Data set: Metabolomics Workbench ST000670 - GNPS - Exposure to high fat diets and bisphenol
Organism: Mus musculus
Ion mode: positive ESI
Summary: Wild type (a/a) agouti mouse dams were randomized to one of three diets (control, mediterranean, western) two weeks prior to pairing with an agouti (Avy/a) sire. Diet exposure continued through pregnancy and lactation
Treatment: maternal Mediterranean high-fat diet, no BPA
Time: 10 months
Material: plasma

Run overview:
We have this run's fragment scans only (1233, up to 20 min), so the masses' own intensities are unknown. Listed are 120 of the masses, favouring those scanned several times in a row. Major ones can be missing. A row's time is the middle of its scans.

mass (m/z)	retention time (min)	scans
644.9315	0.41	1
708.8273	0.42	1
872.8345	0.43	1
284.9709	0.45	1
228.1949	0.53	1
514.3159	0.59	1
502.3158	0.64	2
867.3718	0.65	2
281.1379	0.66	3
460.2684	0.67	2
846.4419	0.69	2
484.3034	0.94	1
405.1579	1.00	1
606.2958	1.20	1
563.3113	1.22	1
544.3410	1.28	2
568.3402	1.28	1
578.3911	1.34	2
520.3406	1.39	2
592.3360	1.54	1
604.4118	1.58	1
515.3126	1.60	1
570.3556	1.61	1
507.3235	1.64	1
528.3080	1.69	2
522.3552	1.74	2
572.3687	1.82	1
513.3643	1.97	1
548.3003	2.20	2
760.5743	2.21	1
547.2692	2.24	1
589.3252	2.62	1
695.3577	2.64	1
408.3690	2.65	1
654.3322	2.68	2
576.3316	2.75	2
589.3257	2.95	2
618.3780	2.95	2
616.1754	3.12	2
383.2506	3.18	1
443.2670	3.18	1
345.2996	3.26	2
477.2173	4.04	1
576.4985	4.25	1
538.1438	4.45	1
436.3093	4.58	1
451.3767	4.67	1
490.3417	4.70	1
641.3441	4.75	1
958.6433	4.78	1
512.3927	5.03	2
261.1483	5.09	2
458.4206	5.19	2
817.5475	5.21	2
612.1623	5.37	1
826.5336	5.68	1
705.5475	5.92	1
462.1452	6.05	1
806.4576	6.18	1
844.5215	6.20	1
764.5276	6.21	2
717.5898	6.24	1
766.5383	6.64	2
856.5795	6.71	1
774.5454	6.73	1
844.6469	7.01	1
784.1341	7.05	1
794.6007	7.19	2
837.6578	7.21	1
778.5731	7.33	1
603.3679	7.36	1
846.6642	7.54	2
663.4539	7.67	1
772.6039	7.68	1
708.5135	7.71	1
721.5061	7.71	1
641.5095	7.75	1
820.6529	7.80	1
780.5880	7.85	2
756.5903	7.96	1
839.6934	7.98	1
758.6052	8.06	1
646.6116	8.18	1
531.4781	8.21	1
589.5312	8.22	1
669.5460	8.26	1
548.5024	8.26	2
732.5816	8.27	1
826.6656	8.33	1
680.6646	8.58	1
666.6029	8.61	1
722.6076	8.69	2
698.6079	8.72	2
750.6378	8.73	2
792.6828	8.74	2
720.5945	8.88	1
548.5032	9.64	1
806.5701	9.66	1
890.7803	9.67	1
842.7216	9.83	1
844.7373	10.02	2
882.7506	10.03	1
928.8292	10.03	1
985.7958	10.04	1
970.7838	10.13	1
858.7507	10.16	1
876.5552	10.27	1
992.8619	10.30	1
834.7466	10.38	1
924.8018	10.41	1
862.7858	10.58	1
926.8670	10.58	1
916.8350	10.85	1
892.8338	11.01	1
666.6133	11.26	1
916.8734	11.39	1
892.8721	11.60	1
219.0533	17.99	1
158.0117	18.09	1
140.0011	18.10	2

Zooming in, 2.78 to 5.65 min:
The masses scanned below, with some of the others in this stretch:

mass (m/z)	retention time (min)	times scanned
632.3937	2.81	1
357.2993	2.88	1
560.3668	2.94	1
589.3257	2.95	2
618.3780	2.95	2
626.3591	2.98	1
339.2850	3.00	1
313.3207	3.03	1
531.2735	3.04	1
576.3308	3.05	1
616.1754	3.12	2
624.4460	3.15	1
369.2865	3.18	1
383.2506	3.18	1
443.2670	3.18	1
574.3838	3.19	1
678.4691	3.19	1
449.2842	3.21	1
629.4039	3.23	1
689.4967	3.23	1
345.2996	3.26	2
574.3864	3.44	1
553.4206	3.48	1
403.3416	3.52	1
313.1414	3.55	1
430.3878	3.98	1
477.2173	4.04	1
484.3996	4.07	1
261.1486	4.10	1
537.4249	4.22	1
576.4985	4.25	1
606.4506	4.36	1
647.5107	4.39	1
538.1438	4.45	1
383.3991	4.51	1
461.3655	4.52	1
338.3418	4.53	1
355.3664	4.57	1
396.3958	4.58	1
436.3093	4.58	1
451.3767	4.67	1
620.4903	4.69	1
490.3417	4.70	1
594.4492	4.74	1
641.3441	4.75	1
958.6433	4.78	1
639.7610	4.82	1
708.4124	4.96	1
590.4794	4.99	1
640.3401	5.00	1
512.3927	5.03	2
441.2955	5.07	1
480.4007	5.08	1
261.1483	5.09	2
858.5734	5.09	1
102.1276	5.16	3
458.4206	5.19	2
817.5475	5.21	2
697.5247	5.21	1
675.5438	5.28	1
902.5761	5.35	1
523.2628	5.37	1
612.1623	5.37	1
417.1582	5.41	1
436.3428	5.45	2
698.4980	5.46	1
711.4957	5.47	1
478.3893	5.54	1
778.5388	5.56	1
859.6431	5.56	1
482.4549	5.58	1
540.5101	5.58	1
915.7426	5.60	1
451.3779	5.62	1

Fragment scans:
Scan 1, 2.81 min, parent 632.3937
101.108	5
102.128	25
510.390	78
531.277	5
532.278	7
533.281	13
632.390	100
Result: Candidate ion formulas, none certain: C39H54NO6+ 0.27. By mass alone: 102.128 C6H16N+, 101.108 C5H13N2+.

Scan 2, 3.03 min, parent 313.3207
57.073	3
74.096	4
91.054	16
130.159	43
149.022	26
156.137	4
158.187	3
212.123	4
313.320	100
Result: Tentatively 1-decyl-3-octylurea, CCCCCCCCCCNC(=O)NCCCCCCCC or a related isomer (C19H40N2O, [M+H]+).
Assigned peaks:
313.320 precursor
130.159 C8H20N+ (C11H21NO lost)
91.054 C7H7+
74.096 C4H12N+

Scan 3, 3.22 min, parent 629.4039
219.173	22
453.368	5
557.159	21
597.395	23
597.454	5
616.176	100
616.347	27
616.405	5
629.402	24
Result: Composition C35H58NaO8+; not identified further. This ion alone may not settle the call. Some main peaks are unassigned, so the spectrum may be mixed.

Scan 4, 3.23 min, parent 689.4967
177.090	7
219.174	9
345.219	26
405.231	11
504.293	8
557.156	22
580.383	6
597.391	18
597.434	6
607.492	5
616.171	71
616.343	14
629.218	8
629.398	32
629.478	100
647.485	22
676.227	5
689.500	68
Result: Losses from the precursor: C2H2O to 647.485, C2H4O2 to 629.478.

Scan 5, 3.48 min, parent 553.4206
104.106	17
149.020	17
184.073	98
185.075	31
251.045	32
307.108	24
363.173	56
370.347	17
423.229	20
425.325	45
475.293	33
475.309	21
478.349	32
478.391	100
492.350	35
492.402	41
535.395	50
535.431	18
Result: Losses from the precursor: C2H5NO2 to 478.391. By mass alone: 104.106 C5H14NO+.

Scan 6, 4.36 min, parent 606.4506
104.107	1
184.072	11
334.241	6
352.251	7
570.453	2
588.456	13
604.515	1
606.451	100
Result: lysophosphatidylcholine; LPC 24:1; C32H64NO7P; [M+H]+.
Assigned peaks:
606.451 precursor
184.072 C5H15NO4P+
104.107 C5H14NO+

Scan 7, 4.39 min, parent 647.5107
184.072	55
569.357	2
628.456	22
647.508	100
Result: Lipid: SM 30:1;O2 (C35H71N2O6P, [M+H]+). Only the total of carbons and double bonds is known.
Assigned peaks:
647.508 precursor
184.072 C5H15NO4P+

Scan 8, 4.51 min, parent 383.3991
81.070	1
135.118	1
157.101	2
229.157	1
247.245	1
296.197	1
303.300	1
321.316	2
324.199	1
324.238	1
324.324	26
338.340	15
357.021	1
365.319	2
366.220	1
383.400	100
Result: Composition C24H51N2O+; not identified further.
Possible structures for C24H51N2O [M]+ (probability):
0.44 trimethyl-[3-(octadecanoylamino)propyl]azanium, CCCCCCCCCCCCCCCCCC(=O)NCCC[N+](C)(C)C
0.56 something else
Assigned peaks:
383.400 precursor
338.340 C22H44NO+ (C2H7N lost)
324.324 C21H42NO+ (C3H9N lost)
81.070 C6H9+

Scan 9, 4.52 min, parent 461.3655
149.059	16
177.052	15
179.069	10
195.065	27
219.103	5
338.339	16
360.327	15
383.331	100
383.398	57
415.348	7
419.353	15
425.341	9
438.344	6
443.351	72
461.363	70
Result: Likely formula C29H48O4 ([M+H]+, ion C29H49O4+).
Possible structures for C29H48O4 [M+H]+ (probability):
0.15 Cc1c(O)c(C)c(C(=O)O)c2c1CCC(C)(CCCC(C)CCCC(C)CCCC(C)C)O2
0.06 Cc1c(C)c2c(c(C(=O)O)c1O)CCC(C)(CCCC(C)CCCC(C)CCCC(C)C)O2
0.79 something else
Assigned peaks:
461.363 precursor
443.351 C29H47O3+ (H2O lost)
425.341 C29H45O2+ (2 H2O lost)
419.353 C27H47O3+ (C2H2O lost)
383.331 C27H43O+ (C2H6O3 lost)
219.103 C13H15O3+
195.065 C10H11O4+
149.059 C9H9O2+

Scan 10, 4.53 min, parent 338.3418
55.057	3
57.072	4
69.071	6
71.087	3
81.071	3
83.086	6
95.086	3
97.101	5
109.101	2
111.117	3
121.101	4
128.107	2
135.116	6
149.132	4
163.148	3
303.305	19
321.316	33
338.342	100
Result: [M+H]+ of FA 22:1 amide, C22H43NO; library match, given at the level the spectrum supports.
Assigned peaks:
338.342 precursor
321.316 C22H41O+ (NH3 lost)
303.305 C22H39+ (H2O + NH3 lost)
163.148 C12H19+
149.132 C11H17+
135.116 C10H15+
128.107 C7H14NO+
121.101 C9H13+
111.117 C8H15+
109.101 C8H13+
97.101 C7H13+
95.086 C7H11+
83.086 C6H11+
81.071 C6H9+
71.087 C5H11+

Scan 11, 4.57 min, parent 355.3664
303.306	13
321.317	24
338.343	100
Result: Comes out with scan 10, and the two masses fit one molecule, C22H43NO, as [M+H]+ there and [M+NH4]+ here. The ion is then C22H47N2O+.
Assigned peaks:
338.343 C22H44NO+ (NH3 lost)

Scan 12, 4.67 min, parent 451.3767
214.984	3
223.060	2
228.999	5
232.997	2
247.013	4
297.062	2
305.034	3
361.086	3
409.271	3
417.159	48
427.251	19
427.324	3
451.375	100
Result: Tentative composition C26H52NaO4+. This ion alone may not settle the call.

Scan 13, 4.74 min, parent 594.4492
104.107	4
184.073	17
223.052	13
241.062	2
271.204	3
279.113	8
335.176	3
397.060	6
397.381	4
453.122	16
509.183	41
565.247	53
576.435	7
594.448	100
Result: Level 3: LPC 23:0 | C31H64NO7P | [M+H]+.
Assigned peaks:
594.448 precursor
576.435 C31H63NO6P+ (H2O lost)
397.381 C29H49+
279.113 C15H20O3P+
271.204 C19H27O+
241.062 C11H14O4P+
223.052 C11H12O3P+
184.073 C5H15NO4P+
104.107 C5H14NO+

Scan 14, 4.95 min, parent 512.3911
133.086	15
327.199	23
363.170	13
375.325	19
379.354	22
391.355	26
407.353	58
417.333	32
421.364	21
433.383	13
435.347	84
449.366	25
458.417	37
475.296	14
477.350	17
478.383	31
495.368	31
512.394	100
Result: Likely formula C29H50O6 ([M+NH4]+, ion C29H54NO6+). A better scan would help confirm this.
Assigned peaks:
512.394 precursor
495.368 C29H51O6+ (NH3 lost)
435.347 C27H47O4+ (C2H7NO2 lost)
417.333 C27H45O3+
407.353 C26H47O3+ (C3H7NO3 lost)
391.355 C26H47O2+ (C3H7NO4 lost)
375.325 C25H43O2+ (C4H11NO4 lost)

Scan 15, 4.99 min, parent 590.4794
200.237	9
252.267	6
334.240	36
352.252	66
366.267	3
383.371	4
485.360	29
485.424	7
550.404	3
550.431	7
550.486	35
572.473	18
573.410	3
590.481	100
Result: Likely formula C33H67NO5S ([M+H]+, ion C33H68NO5S+). Likely class: Fatty Acyls.
Possible structures for C33H67NO5S [M+H]+ (probability):
0.45 2-(hexadecanoylamino)-3-hydroxyheptadecane-1-sulfonic acid, CCCCCCCCCCCCCCCC(=O)NC(CS(=O)(=O)O)C(O)CCCCCCCCCCCCCC
0.03 CC(C)CCCCCCCCCCCCC(=O)NC(CS(=O)(=O)O)C(O)CCCCCCCCCCCC(C)C (in silico)
0.52 something else
Assigned peaks:
590.481 precursor
572.473 C33H66NO4S+ (H2O lost)
383.371 C25H51S+
366.267 C18H40NO4S+
352.252 C17H38NO4S+
334.240 C17H36NO3S+
252.267 C17H34N+
200.237 C13H30N+

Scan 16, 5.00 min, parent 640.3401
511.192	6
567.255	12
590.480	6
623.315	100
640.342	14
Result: Candidate ion formulas, none certain: C31H50N3O11+ 0.11. Losses from the precursor: NH3 to 623.315.

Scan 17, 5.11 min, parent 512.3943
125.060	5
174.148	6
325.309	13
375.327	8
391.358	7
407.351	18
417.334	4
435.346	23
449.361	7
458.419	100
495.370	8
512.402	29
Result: Composition C29H54NO6+; not identified further. A better scan would help confirm this. Some main peaks are unassigned, so the spectrum may be mixed.

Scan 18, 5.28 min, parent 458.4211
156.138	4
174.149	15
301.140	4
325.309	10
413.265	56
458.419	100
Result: Tentative composition C27H56NO4+.

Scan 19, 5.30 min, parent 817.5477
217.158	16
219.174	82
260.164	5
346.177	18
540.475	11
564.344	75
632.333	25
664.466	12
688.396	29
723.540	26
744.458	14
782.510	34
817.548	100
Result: Likely formula C48H69N3O7 ([M+NH4]+, ion C48H73N4O7+).
Possible structures for C48H69N3O7 [M+NH4]+ (probability):
0.12 CC(C)(C)c1cc(Cn2c(=O)n(Cc3cc(C(C)(C)C)c(O)c(C(C)(C)C)c3)c(=O)n(C(O)c3cc(C(C)(C)C)c(O)c(C(C)(C)C)c3)c2=O)cc(C(C)(C)C)c1O (in silico)
0.04 CC(C)(C)c1cc(Cn2c(=O)n(Cc3cc(C(C)(C)C)c(O)c(C(C)(C)C)c3)c(=O)n(Cc3cc(C(C)(C)C)c(O)c(C(C)(C)CO)c3)c2=O)cc(C(C)(C)C)c1O (in silico)
0.84 something else
Assigned peaks:
817.548 precursor
782.510 C48H68N3O6+ (H2O + NH3 lost)
744.458 C44H62N3O7+ (C4H11N lost)
688.396 C40H54N3O7+ (C8H19N lost)
664.466 C40H62N3O5+ (C8H11NO2 lost)
632.333 C36H46N3O7+ (C12H27N lost)
564.344 C33H46N3O5+
346.177 C18H24N3O4+
260.164 C16H22NO2+
219.174 C15H23O+
217.158 C15H21O+

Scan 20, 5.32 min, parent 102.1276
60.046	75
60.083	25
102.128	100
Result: Tentative composition C6H16N+.

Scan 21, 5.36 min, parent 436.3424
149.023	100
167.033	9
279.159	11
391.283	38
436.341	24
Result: Likely formula C26H42O4 ([M+NH4]+, ion C26H46NO4+). Likely class: Benzene and substituted derivatives. A better scan would help confirm this.
Assigned peaks:
436.341 precursor
391.283 C24H39O4+ (C2H7N lost)
279.159 C16H23O4+ (C10H23N lost)
167.033 C8H7O4+
149.023 C8H5O3+

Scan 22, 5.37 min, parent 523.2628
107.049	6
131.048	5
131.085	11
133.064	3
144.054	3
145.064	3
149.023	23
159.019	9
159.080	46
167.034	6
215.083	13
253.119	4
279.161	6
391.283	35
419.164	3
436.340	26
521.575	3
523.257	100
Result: By mass alone: 131.085 C10H11+, 107.049 C7H7O+.

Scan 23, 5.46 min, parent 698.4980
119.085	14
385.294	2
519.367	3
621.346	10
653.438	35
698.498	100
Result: Candidate ion formulas, none certain: C42H68NO7+ 0.28. Losses from the precursor: C2H7N to 653.438. By mass alone: 119.085 C9H11+.

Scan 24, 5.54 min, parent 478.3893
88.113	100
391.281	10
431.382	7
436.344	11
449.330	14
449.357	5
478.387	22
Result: Tentative composition C29H52NO4+. Likely class: Steroids and steroid derivatives.
Assigned peaks:
478.387 precursor
436.344 C26H46NO4+ (C3H6 lost)
88.113 C5H14N+

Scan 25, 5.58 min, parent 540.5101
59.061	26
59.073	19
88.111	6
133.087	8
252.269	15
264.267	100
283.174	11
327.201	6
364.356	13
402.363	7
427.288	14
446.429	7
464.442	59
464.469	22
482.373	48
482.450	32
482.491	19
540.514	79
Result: By mass alone: 88.111 C5H14N+, 59.061 C2H7N2+.

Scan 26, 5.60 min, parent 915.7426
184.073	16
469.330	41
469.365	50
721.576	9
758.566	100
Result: Tentative composition C58H100NaO6+. A better scan would help confirm this.

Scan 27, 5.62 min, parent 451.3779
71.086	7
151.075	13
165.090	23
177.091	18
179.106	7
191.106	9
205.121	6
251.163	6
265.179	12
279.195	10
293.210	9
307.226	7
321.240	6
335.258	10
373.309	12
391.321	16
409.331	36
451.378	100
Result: Candidate ion formulas, none certain: C28H51O4+ 0.84. The first would be C28H50O4 as [M+H]+. Assuming C28H51O4+: assigned product ions: 409.331 C25H45O4+, 391.321 C25H43O3+, 373.309 C25H41O2+, 335.258 C21H35O3+, 321.240 C20H33O3+, 307.226 C19H31O3+, 293.210 C18H29O3+, 279.195 C17H27O3+, 265.179 C16H25O3+, 251.163 C15H23O3+, 205.121 C13H17O2+, 191.106 C12H15O2+, 179.106 C11H15O2+, 177.091 C11H13O2+, 165.090 C10H13O2+, 151.075 C9H11O2+, 71.086 C5H11+. Losses from the precursor: C3H6 to 409.331.

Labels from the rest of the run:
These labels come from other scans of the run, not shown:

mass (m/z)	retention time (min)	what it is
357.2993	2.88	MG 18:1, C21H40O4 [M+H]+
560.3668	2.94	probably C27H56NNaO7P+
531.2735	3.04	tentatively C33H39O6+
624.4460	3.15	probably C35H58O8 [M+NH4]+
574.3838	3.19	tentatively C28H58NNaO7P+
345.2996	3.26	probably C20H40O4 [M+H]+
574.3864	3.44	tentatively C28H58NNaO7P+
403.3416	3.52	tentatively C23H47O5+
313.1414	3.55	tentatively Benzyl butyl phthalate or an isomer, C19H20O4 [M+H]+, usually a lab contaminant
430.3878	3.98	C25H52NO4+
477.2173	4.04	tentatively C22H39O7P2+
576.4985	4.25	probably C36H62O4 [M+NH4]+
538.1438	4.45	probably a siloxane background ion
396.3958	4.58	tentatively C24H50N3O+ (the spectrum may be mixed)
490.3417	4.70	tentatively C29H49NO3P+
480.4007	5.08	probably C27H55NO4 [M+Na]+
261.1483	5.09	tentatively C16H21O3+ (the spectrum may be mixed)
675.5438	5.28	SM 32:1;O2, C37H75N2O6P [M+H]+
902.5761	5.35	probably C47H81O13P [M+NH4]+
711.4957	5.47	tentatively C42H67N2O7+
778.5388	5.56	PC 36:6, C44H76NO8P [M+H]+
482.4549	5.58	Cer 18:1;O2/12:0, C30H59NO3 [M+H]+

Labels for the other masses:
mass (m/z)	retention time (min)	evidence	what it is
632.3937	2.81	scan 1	unknown
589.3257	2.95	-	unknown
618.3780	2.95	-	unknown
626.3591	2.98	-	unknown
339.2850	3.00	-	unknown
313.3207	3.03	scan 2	tentatively 1-decyl-3-octylurea or an isomer, C19H40N2O [M+H]+, usually a lab contaminant
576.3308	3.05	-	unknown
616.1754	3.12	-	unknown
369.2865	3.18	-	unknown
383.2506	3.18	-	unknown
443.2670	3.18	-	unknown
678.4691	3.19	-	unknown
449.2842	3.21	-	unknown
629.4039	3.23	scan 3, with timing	probably [M+Na]+ of the molecule that gives 624.4460 (C35H58O8)
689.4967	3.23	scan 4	unknown
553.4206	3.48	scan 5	unknown
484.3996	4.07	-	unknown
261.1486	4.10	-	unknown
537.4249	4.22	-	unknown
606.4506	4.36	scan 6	LPC 24:1, C32H64NO7P [M+H]+
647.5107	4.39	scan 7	SM 30:1;O2, C35H71N2O6P [M+H]+
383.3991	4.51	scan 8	C24H51N2O+
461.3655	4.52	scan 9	probably C29H48O4 [M+H]+
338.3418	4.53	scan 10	putatively FA 22:1 amide, C22H43NO [M+H]+, usually a lab contaminant
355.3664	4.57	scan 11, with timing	probably [M+NH4]+ of the molecule that gives 338.3418 (putatively FA 22:1 amide), usually a lab contaminant
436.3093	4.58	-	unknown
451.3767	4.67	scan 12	tentatively C26H52NaO4+
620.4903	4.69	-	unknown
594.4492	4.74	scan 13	LPC 23:0, C31H64NO7P [M+H]+
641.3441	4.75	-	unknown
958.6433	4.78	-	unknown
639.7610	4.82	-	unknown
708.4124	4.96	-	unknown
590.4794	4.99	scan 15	probably C33H67NO5S [M+H]+
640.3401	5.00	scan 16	unknown
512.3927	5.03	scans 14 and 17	probably C29H50O6 [M+NH4]+
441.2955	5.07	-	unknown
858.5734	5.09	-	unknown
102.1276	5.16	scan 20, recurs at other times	tentatively C6H16N+ (perhaps background, or a peak's tail)
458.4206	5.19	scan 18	tentatively C27H56NO4+
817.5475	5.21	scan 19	probably C48H69N3O7 [M+NH4]+
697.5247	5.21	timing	probably [M+Na]+ of the molecule that gives 675.5438 (SM 32:1;O2)
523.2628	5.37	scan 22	unknown
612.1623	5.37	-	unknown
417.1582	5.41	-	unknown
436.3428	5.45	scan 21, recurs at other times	probably C26H42O4 [M+NH4]+ (perhaps background, or a peak's tail)
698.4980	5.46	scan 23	unknown
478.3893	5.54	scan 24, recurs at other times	tentatively C29H52NO4+ (perhaps background, or a peak's tail)
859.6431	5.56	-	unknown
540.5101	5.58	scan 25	unknown
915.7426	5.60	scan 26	tentatively C58H100NaO6+
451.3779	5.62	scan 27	unknown

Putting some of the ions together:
- At 3.15 min, 2 masses probably come from one molecule, C35H58O8: 624.4460 [M+NH4]+ and 629.4039 [M+Na]+.
- At 4.53 min, 2 masses probably come from one molecule, putatively FA 22:1 amide (C22H43NO), usually a lab contaminant: 338.3418 [M+H]+ and 355.3664 [M+NH4]+.
- At 5.28 min, 2 masses probably come from one molecule, SM 32:1;O2 (C37H75N2O6P): 675.5438 [M+H]+ and 697.5247 [M+Na]+.